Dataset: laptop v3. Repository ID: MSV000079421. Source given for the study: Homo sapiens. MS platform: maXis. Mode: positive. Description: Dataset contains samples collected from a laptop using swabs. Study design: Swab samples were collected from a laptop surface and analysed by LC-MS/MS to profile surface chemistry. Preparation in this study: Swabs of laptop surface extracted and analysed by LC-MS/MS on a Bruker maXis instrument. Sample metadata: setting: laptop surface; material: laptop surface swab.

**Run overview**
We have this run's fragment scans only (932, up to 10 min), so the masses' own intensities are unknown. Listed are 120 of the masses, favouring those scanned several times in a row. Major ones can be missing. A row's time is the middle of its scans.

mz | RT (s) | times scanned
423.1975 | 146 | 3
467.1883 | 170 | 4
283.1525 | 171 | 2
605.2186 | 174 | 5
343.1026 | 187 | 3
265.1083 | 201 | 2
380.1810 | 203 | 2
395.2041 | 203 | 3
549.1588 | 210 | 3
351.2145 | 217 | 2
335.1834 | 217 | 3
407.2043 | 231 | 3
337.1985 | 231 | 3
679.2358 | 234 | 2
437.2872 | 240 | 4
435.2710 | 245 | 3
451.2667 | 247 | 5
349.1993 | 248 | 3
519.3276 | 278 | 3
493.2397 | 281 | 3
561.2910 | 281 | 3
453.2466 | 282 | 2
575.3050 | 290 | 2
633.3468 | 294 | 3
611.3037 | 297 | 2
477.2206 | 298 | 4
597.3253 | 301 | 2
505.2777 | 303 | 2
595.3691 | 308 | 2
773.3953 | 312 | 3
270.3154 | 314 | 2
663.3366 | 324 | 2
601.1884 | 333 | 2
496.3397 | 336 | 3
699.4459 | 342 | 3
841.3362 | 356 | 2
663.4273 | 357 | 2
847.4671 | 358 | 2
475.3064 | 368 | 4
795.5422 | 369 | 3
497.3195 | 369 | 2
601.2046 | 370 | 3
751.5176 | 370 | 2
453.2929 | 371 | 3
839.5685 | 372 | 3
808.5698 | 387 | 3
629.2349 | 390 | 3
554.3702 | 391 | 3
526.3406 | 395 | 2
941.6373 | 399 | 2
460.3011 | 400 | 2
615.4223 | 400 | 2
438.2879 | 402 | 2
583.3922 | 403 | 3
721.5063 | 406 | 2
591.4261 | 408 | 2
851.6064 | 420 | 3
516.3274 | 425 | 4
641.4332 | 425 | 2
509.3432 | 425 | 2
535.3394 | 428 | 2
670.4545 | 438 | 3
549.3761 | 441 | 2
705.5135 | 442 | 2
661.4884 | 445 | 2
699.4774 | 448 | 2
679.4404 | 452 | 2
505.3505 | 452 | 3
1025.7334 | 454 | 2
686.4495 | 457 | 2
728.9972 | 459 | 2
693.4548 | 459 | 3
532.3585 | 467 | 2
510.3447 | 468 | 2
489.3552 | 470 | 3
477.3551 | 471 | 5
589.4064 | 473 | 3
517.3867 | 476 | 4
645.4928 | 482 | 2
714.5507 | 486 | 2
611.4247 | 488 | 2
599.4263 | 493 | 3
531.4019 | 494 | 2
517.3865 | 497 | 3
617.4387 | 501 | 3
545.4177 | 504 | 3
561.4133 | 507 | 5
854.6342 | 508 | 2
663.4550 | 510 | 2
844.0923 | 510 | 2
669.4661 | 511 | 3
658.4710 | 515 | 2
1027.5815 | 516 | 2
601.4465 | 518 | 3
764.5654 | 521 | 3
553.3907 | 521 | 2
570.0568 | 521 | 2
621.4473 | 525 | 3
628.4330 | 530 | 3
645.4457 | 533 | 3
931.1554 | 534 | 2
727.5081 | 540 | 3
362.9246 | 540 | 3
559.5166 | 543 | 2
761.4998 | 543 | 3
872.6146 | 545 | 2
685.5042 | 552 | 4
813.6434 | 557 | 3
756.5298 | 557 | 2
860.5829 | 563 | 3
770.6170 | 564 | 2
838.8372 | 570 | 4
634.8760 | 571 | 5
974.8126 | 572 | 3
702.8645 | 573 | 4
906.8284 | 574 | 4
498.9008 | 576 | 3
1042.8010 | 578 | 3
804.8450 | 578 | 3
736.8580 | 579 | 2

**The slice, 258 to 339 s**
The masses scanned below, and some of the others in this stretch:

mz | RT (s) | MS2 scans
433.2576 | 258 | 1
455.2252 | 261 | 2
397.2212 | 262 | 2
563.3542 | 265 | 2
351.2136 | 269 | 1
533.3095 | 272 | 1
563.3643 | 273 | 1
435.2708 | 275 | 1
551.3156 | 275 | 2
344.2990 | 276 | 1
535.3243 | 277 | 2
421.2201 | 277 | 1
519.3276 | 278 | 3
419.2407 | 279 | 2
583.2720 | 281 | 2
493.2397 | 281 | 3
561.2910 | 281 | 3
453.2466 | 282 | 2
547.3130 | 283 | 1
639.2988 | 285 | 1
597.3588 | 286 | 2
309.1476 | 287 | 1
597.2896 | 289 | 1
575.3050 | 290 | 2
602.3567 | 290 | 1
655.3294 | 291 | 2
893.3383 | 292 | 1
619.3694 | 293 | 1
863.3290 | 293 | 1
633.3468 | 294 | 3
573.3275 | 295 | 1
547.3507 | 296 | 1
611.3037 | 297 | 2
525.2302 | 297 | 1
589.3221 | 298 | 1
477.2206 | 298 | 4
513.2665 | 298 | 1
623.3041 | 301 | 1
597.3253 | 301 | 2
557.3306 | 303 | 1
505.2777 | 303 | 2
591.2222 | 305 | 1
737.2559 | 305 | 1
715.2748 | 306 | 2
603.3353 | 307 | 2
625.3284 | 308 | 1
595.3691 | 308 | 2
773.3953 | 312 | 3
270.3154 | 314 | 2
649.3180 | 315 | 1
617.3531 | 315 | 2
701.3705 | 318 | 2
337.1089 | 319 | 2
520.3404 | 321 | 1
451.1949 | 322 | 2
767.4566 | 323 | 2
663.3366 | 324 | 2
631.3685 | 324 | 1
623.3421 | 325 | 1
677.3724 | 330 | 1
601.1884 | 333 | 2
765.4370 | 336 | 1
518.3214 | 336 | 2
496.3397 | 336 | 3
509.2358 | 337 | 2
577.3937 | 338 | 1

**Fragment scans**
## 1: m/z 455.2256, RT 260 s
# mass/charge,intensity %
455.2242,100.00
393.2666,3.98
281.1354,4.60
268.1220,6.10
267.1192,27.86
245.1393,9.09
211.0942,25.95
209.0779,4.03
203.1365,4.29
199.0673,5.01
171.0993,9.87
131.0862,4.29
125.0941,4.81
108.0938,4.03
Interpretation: Tentative composition C21H36NaO9+.
Peak formulas, by exact mass: 455.2242: precursor; 281.1354: C13H22NaO5+; 267.1192: C12H20NaO5+; 245.1393: C12H21O5+; 211.0942: C9H16NaO4+; 209.0779: C9H14NaO4+; 171.0993: C7H16NaO3+; 131.0862: C10H11+; 125.0941: C6H14NaO+

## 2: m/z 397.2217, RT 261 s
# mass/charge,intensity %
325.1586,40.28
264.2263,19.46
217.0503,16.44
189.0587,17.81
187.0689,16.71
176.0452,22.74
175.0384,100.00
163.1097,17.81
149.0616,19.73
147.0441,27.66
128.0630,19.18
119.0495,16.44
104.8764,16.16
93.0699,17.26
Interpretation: Tentative composition C21H33O7+. May be an in-source fragment.

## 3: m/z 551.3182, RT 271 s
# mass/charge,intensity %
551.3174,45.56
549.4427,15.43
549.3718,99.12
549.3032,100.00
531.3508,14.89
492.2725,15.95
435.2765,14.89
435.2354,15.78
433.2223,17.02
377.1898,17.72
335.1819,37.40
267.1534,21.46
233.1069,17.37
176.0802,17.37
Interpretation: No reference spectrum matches. Formula: undetermined.

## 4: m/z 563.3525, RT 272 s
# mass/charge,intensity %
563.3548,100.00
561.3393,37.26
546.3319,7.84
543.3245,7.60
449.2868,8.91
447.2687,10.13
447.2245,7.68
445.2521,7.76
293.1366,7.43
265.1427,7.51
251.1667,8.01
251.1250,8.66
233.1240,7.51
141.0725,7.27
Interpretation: Tentative composition C30H52NaO8+. A better scan would help confirm this.

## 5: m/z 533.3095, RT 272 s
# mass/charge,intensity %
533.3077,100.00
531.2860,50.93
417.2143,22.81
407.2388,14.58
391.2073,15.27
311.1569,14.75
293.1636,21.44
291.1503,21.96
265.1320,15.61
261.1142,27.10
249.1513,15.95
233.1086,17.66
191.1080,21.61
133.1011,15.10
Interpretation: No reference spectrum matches. Formula: undetermined. Low-mass fragments fit 133.1011 C10H13+.

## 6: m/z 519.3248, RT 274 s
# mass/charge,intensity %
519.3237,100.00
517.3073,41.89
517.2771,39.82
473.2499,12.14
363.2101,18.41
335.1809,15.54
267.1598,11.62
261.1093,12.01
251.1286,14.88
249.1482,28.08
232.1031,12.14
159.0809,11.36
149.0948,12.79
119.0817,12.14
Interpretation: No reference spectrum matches. Formula: undetermined.

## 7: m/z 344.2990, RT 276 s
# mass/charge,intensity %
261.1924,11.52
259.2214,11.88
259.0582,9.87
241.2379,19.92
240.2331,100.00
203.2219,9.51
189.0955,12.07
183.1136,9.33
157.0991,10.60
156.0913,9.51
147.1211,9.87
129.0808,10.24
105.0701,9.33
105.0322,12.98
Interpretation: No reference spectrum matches. Formula: undetermined. Low-mass fragments fit 105.0701 C8H9+.

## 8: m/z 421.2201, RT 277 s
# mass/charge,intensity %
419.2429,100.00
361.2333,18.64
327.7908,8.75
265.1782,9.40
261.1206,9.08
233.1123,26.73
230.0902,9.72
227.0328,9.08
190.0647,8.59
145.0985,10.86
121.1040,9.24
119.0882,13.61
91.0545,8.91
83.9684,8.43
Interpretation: Tentative composition C21H34NaO7+. Some main peaks are unassigned, so the spectrum may be mixed.

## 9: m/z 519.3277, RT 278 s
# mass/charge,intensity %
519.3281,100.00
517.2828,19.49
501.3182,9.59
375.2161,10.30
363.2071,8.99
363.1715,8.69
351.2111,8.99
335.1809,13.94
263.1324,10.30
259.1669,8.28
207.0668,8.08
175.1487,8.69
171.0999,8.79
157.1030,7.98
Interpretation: Tentative composition C28H48NaO7+. A better scan would help confirm this.

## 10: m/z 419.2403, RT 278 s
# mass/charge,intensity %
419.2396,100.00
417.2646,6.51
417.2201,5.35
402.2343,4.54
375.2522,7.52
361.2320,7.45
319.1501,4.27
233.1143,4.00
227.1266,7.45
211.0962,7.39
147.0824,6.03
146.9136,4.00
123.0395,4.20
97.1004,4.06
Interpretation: Tentative composition C22H36NaO6+.

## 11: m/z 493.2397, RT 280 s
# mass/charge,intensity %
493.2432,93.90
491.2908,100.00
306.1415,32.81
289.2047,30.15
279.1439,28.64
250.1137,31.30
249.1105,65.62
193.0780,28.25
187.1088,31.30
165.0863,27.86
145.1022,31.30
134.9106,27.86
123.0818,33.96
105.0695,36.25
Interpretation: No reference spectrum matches. Formula: undetermined. Low-mass fragments fit 105.0695 C8H9+.

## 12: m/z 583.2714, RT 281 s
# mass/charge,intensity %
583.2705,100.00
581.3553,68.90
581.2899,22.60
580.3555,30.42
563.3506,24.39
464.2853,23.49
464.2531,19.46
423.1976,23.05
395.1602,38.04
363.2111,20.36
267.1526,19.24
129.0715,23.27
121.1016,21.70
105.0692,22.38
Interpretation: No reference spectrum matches. Formula: undetermined. Low-mass fragments fit 121.1016 C9H13+, 105.0692 C8H9+.

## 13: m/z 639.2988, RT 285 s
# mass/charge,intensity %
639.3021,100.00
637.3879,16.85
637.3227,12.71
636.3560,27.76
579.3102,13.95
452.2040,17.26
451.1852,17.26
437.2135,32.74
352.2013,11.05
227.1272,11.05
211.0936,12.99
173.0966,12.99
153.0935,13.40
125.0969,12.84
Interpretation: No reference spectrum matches. Formula: undetermined. Low-mass fragments fit 125.0969 C8H13O+.

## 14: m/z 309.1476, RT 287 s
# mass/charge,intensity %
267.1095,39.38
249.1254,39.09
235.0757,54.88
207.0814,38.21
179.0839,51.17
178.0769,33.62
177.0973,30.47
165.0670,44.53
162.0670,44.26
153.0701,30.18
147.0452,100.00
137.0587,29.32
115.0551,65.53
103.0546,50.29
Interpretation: Tentative composition C20H21O3+. A better scan would help confirm this.

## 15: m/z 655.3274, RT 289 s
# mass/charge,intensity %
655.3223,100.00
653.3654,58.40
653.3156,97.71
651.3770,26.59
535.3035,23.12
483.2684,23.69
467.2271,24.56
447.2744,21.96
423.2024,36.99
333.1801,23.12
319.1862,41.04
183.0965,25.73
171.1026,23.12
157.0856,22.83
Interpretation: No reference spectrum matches. Formula: undetermined.

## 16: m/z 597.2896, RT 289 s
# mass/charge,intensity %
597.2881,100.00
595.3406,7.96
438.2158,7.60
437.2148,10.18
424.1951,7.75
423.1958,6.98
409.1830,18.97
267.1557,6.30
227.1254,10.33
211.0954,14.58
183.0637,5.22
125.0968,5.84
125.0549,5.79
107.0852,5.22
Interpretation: Tentative composition C28H46NaO12+.
Peak formulas, by exact mass: 597.2881: precursor; 267.1557: C13H24NaO4+; 227.1254: C10H20NaO4+; 211.0954: C11H15O4+; 183.0637: C7H12NaO4+; 125.0968: C8H13O+; 107.0852: C8H11+

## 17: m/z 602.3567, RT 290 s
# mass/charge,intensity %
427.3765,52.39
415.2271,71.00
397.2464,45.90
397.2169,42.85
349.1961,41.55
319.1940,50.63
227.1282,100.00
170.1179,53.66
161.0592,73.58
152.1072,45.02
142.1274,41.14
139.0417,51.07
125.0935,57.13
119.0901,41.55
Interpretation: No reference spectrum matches. Formula: undetermined. Low-mass fragments fit 170.1179 C9H16NO2+, 152.1072 C9H14NO+.

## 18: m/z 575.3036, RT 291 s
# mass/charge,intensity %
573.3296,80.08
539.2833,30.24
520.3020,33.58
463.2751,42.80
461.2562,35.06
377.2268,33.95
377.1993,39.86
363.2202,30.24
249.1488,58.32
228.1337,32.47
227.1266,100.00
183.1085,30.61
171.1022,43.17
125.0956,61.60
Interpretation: Tentative composition C28H47O12+. A better scan would help confirm this.

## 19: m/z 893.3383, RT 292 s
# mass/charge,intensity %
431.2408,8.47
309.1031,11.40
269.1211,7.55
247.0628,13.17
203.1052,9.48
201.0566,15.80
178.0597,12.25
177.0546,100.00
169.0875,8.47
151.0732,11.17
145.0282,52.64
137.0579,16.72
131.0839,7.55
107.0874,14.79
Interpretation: Ion C50H53O15+, likely [M+H]+ of C50H52O15; structure open. A better scan would help confirm this.
Peak formulas, by exact mass: 431.2408: C25H35O6+; 177.0546: C10H9O3+; 145.0282: C9H5O2+

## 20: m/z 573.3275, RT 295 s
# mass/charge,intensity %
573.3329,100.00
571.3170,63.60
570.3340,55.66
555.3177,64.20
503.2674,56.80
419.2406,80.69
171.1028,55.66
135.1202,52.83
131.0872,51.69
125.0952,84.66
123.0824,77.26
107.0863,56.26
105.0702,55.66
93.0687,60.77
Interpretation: Formula C28H41FN8O4 ([M+H]+), rings plus double bonds: 12. No structure assigned.
Peak formulas, by exact mass: 573.3329: precursor; 555.3177: C28H40FN8O3+; 503.2674: C27H32FN8O+; 419.2406: C20H31N6O4+; 131.0872: C7H12FO+; 123.0824: C5H12FO2+

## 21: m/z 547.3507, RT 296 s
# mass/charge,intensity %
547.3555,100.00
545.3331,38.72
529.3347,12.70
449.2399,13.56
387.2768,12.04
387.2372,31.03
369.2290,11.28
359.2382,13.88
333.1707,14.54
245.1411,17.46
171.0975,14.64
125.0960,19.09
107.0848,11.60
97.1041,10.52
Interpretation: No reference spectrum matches. Formula: undetermined. Low-mass fragments fit 107.0848 C8H11+.

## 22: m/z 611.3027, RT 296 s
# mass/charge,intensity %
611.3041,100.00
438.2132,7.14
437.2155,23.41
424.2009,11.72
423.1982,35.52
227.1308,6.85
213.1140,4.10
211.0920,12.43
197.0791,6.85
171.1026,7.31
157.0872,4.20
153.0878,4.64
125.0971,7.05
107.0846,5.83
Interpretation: Tentative composition C29H48NaO12+.
Peak formulas, by exact mass: 611.3041: precursor; 423.1982: C20H32NaO8+; 197.0791: C8H14NaO4+; 171.1026: C9H15O3+; 153.0878: C7H14NaO2+; 107.0846: C8H11+

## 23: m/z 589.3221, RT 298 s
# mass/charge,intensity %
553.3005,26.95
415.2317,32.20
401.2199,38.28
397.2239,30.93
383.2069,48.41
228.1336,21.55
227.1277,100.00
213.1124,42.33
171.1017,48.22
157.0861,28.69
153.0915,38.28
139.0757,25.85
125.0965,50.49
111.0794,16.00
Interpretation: Tentative composition C29H49O12+.
Peak formulas, by exact mass: 553.3005: C29H45O10+; 415.2317: C21H35O8+; 397.2239: C21H33O7+; 383.2069: C20H31O7+; 227.1277: C12H19O4+; 213.1124: C11H17O4+; 171.1017: C9H15O3+; 157.0861: C8H13O3+; 153.0915: C9H13O2+; 139.0757: C8H11O2+; 125.0965: C8H13O+; 111.0794: C7H11O+

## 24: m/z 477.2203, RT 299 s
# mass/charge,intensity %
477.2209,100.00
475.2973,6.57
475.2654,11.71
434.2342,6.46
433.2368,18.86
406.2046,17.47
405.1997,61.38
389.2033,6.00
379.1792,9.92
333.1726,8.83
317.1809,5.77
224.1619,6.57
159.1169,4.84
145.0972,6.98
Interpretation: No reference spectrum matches. Formula: undetermined. Low-mass fragments fit 159.1169 C12H15+.

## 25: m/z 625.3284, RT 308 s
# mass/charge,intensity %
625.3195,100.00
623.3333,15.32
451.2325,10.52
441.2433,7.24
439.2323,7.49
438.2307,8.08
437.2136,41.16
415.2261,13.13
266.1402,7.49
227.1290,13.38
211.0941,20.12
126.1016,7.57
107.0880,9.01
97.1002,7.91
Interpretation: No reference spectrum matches. Formula: undetermined. Low-mass fragments fit 97.1002 C7H13+.

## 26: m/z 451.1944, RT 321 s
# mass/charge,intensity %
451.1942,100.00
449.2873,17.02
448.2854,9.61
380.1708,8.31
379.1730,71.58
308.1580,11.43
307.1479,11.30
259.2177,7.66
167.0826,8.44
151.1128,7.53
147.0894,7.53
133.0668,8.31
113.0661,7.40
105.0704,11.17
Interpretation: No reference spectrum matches. Formula: undetermined. Low-mass fragments fit 105.0704 C8H9+.

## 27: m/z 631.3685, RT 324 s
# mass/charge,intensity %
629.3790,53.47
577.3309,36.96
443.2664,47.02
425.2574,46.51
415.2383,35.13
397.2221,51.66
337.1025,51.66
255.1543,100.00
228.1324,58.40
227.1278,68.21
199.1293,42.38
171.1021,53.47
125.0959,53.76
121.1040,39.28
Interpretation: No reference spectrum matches. Formula: undetermined. Low-mass fragments fit 171.1021 C9H15O3+.

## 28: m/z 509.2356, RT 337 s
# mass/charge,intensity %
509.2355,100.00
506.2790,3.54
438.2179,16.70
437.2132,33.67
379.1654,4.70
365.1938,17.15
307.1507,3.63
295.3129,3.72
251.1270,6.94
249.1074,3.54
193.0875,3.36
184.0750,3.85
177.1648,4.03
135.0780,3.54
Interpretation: Tentative composition C24H38NaO10+.
Peak formulas, by exact mass: 509.2355: precursor; 437.2132: C21H34NaO8+; 307.1507: C15H24NaO5+; 251.1270: C14H19O4+; 177.1648: C13H21+; 135.0780: C7H12NaO+

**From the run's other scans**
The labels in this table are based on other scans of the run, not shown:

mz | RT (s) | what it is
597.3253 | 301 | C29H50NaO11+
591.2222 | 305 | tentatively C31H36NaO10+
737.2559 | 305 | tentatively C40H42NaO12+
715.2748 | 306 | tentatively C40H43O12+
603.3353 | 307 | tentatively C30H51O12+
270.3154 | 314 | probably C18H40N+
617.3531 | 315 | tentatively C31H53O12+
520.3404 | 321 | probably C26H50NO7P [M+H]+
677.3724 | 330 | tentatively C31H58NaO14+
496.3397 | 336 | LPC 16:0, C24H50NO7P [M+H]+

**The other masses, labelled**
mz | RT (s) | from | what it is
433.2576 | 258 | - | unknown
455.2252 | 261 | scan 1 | tentatively C21H36NaO9+
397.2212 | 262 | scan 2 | tentatively C21H33O7+
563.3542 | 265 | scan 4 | tentatively C30H52NaO8+
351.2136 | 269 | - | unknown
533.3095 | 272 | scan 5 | unknown
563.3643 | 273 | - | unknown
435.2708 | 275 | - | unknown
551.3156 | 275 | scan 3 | unknown
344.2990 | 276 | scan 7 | unknown
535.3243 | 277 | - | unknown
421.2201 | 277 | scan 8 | tentatively C21H34NaO7+ (the spectrum may be mixed)
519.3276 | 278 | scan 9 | tentatively C28H48NaO7+
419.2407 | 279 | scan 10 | tentatively C22H36NaO6+
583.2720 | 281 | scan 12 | unknown
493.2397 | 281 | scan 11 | unknown
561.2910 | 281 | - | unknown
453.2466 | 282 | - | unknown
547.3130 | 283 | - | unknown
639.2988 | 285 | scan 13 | unknown
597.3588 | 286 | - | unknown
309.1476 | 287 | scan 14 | tentatively C20H21O3+
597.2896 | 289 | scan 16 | tentatively C28H46NaO12+
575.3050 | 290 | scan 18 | tentatively C28H47O12+
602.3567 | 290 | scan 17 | unknown
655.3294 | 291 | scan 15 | unknown
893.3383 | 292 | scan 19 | probably C50H52O15 [M+H]+
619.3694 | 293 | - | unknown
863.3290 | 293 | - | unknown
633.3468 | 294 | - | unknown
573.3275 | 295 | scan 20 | probably C28H41FN8O4 [M+H]+
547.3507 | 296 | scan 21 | unknown
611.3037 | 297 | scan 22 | tentatively C29H48NaO12+
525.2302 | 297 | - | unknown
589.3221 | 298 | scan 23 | tentatively C29H49O12+
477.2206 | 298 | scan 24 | unknown
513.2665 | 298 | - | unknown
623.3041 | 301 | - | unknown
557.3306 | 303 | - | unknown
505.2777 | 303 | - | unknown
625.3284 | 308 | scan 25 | unknown
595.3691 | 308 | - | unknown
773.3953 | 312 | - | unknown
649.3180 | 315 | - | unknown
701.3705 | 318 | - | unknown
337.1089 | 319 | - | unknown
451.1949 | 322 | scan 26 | unknown
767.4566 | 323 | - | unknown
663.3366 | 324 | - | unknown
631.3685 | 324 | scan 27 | unknown
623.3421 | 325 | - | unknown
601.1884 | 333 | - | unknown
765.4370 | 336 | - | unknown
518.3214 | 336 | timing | probably [M+Na]+ of the molecule that gives 496.3397 (LPC 16:0)
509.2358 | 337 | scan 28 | tentatively C24H38NaO10+
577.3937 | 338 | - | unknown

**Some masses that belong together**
- At 336 s, 2 masses probably come from one molecule, LPC 16:0 (C24H50NO7P): 496.3397 [M+H]+ and 518.3214 [M+Na]+.